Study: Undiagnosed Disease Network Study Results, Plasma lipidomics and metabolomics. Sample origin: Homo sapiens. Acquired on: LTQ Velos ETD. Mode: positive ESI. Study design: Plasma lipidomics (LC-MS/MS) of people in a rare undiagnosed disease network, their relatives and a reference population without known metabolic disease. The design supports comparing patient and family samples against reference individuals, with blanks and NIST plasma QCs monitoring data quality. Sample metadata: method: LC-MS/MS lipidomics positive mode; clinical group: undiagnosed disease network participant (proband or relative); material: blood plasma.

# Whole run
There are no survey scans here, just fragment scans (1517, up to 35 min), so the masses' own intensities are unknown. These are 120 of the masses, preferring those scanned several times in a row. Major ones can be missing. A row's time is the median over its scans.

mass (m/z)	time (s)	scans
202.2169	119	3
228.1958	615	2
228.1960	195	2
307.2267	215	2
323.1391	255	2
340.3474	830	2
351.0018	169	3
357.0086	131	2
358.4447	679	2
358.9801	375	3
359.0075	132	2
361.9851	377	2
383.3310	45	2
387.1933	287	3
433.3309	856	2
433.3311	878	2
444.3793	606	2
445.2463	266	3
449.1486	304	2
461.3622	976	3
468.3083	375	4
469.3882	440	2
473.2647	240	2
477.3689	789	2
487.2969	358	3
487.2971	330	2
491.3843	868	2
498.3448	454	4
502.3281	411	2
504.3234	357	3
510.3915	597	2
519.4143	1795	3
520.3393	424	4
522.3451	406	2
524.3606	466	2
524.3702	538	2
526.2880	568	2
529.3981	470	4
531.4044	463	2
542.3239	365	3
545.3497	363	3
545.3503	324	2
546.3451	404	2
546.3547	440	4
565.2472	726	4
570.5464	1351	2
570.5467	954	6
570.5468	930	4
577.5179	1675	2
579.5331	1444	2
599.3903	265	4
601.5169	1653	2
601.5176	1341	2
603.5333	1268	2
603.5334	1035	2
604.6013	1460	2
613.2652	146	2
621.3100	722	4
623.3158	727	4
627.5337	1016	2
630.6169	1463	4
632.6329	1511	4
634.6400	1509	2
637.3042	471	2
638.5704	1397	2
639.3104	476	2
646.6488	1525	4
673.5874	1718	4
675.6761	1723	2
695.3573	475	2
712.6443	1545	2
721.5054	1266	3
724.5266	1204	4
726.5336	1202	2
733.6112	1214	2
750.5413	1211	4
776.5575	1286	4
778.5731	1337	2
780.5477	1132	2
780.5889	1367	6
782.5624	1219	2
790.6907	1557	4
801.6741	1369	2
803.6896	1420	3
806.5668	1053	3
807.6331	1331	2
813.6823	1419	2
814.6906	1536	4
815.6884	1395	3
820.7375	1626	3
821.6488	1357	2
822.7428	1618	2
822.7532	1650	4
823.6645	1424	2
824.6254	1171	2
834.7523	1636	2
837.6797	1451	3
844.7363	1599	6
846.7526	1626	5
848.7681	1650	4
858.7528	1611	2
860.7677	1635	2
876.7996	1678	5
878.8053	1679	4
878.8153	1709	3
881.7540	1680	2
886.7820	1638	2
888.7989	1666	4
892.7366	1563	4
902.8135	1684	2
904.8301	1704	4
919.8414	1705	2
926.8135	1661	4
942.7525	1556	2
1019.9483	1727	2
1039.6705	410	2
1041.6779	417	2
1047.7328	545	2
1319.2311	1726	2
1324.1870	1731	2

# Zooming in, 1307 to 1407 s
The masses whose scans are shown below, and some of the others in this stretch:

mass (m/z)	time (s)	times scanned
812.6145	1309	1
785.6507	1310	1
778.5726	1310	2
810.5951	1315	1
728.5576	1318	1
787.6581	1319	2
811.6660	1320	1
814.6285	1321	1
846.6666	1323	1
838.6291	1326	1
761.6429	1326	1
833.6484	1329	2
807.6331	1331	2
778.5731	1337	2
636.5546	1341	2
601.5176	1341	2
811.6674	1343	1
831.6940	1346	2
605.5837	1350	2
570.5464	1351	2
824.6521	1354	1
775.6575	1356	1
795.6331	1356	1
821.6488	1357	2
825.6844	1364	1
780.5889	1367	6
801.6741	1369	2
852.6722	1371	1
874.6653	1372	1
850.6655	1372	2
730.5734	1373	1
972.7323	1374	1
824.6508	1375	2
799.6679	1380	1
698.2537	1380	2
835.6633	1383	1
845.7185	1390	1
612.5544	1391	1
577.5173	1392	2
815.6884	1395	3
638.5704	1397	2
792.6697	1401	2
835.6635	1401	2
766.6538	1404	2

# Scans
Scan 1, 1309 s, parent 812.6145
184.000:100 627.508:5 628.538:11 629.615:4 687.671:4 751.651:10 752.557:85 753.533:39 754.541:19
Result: The ion is C46H87NO8P+. A better scan would help confirm this.

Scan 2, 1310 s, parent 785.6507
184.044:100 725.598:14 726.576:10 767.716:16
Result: Probably SM 40:2;O2, C45H89N2O6P, as [M+H]+.
Assigned peaks: 725.598 C42H82N2O5P+ (C3H8O lost)

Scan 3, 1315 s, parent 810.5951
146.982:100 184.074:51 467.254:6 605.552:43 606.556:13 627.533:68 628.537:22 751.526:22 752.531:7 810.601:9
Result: Tentative composition C44H86NNaO8P+. A better scan would help confirm this.
Assigned peaks: 146.982 C2H5NaO4P+; 467.254 C23H41NaO6P+; 605.552 C39H73O4+; 751.526 C41H77NaO8P+ (C3H9N lost); 810.601 C44H86NNaO8P+ (precursor)

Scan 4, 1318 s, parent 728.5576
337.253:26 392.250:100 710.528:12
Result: A weak lead: PE 36:1, C41H80NO8P, [M+H-H2O]+.
Assigned peaks: 337.253 C24H33O+; 710.528 C41H75O7P+•

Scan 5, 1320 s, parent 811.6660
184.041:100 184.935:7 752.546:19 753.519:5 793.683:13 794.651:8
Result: A weak lead: SM 40:0;O2, C45H93N2O6P, [M+Na]+. A better scan would help confirm this.

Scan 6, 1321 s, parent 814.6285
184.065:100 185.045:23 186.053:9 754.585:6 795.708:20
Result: Tentative composition C46H89NO8P+. A better scan would help confirm this.
Assigned peaks: 185.045 C8H9O5+; 186.053 C4H13NO5P+

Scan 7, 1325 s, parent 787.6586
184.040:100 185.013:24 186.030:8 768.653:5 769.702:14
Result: Tentative composition C45H90N2O6P+. What was isolated is the M+2 isotope of that ion.

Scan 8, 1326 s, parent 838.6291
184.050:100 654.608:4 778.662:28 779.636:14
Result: Tentative composition C48H89NO8P+. A better scan would help confirm this.

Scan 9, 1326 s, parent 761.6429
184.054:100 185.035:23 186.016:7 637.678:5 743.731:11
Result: Tentative composition C43H88N2O6P+. What was isolated is the M+2 isotope of that ion.

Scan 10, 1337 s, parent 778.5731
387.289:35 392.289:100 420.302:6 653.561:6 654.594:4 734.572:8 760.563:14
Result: Tentative composition C45H81NO7P+.

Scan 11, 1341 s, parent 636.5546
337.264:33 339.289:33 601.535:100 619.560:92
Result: The ion is C39H74NO5+. Some main peaks are unassigned, so the spectrum may be mixed.

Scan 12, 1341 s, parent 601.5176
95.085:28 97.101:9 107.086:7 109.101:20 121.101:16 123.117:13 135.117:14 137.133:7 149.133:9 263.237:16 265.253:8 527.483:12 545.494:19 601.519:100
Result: Tentative composition C39H69O4+.
Assigned peaks: 95.085 C7H11+; 97.101 C7H13+; 107.086 C8H11+; 109.101 C8H13+; 121.101 C9H13+; 123.117 C9H15+; 135.117 C10H15+; 137.133 C10H17+; 149.133 C11H17+; 263.237 C18H31O+; 265.253 C18H33O+; 527.483 C36H63O2+ (C3H6O2 lost); 545.494 C36H65O3+ (C3H4O lost); 601.519 C39H69O4+ (precursor)

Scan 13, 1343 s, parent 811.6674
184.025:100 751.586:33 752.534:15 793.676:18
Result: Tentative composition C47H92N2O6P+. A better scan would help confirm this.

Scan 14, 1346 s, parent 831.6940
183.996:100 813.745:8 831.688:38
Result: Tentative composition C47H96N2O7P+. A better scan would help confirm this.

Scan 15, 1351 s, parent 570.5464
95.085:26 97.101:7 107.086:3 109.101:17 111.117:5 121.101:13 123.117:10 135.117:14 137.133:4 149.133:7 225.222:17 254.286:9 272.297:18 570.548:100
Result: Tentative composition C35H72NO4+. A better scan would help confirm this.
Assigned peaks: 95.085 C7H11+; 97.101 C7H13+; 107.086 C8H11+; 109.101 C8H13+; 111.117 C8H15+; 121.101 C9H13+; 123.117 C9H15+; 135.117 C10H15+; 137.133 C10H17+; 149.133 C11H17+; 225.222 C15H29O+; 570.548 C35H72NO4+ (precursor)

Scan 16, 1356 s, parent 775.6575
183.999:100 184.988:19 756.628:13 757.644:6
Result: Tentative composition C44H90N2O6P+. What was isolated is the M+2 isotope of that ion.

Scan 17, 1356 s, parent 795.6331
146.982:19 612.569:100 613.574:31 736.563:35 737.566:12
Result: Ion C44H89N2NaO6P+, likely [M+Na]+ of C44H89N2O6P; structure open. Likely class: Sphingolipids.
Assigned peaks: 146.982 C2H5NaO4P+; 736.563 C41H80NNaO6P+ (C3H9N lost)

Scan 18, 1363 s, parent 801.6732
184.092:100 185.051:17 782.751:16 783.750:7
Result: Tentative composition C46H92N2O6P+. What was isolated is the M+2 isotope of that ion.

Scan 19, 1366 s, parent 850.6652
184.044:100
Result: Tentative composition C50H93NO7P+. A better scan would help confirm this.

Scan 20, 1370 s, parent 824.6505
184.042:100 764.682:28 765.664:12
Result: Tentative composition C48H91NO7P+. A better scan would help confirm this. Some main peaks are unassigned, so the spectrum may be mixed.

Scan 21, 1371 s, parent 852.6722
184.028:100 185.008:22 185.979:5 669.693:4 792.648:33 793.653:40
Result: Tentative composition C50H93NO7P+. What was isolated is the M+2 isotope of that ion.

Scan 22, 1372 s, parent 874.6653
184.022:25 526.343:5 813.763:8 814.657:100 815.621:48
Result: Tentative composition C52H93NO7P+. A better scan would help confirm this.

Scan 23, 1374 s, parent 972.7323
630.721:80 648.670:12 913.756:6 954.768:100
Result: Tentative composition C54H102NO13+. A better scan would help confirm this.

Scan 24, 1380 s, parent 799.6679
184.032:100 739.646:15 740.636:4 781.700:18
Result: Tentative composition C46H92N2O6P+. A better scan would help confirm this.

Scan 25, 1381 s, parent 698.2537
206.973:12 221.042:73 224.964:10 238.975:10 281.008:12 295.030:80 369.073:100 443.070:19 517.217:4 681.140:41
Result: Likely siloxane background ion. A better scan would help confirm this.

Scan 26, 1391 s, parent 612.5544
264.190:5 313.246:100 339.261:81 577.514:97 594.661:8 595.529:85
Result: Tentative composition C37H74NO5+. A better scan would help confirm this.

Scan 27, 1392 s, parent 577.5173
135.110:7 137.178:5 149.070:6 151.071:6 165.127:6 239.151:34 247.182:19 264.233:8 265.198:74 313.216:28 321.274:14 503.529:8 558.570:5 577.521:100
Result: The ion is C37H69O4+. A better scan would help confirm this. Some main peaks are unassigned, so the spectrum may be mixed.

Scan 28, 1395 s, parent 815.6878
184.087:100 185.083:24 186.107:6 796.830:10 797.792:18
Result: A weak lead: SM 42:2;O2, C47H93N2O6P, [M+H]+. What was isolated is the M+2 isotope of that ion.

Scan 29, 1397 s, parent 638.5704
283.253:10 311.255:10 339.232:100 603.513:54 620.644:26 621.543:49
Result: The ion is C39H76NO5+. A better scan would help confirm this.

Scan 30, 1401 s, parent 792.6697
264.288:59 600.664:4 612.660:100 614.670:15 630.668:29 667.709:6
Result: Probably HexCer 42:2;O2, C48H91NO8, as [M+H-H2O]+. A better scan would help confirm this.

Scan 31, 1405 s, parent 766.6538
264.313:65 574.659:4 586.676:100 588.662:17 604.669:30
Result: The ion is C46H88NO7+. A better scan would help confirm this. Some main peaks are unassigned, so the spectrum may be mixed.

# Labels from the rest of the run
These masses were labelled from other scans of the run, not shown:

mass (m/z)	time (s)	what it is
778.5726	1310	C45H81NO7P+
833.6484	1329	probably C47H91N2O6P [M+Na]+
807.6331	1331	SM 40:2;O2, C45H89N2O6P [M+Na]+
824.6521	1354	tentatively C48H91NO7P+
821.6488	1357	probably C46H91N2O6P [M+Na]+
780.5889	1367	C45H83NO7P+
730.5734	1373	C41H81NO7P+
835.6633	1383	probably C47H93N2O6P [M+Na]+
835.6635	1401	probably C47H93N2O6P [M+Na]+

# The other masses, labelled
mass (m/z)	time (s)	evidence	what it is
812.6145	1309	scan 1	probably C46H87NO8P+
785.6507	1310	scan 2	likely SM 40:2;O2, C45H89N2O6P [M+H]+
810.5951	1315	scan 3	tentatively C44H86NNaO8P+
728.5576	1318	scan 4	tentatively PE 36:1, C41H80NO8P [M+H-H2O]+
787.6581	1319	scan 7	perhaps an isotope peak of C45H90N2O6P+
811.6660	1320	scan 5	tentatively SM 40:0;O2, C45H93N2O6P [M+Na]+
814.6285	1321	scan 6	tentatively C46H89NO8P+
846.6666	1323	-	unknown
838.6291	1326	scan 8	tentatively C48H89NO8P+
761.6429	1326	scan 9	perhaps an isotope peak of C43H88N2O6P+
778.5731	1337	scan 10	tentatively C45H81NO7P+
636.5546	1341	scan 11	probably C39H74NO5+ (the spectrum may be mixed)
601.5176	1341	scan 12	tentatively C39H69O4+
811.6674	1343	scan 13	tentatively C47H92N2O6P+
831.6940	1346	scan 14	tentatively C47H96N2O7P+
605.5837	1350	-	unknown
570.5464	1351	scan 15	tentatively C35H72NO4+
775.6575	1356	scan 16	perhaps an isotope peak of C44H90N2O6P+
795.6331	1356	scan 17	probably C44H89N2O6P [M+Na]+
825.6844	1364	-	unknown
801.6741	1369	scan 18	perhaps an isotope peak of C46H92N2O6P+
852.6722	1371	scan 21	perhaps an isotope peak of C50H93NO7P+
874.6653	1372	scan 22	tentatively C52H93NO7P+
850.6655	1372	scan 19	tentatively C50H93NO7P+
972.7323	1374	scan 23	tentatively C54H102NO13+
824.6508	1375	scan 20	tentatively C48H91NO7P+ (the spectrum may be mixed)
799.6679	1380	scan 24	tentatively C46H92N2O6P+
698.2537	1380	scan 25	probably a siloxane background ion
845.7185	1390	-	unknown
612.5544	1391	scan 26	tentatively C37H74NO5+
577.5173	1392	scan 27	probably C37H69O4+ (the spectrum may be mixed)
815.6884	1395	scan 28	perhaps an isotope peak of C47H94N2O6P+
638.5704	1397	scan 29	probably C39H76NO5+
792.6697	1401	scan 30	likely HexCer 42:2;O2, C48H91NO8 [M+H-H2O]+
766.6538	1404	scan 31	probably C46H88NO7+ (the spectrum may be mixed)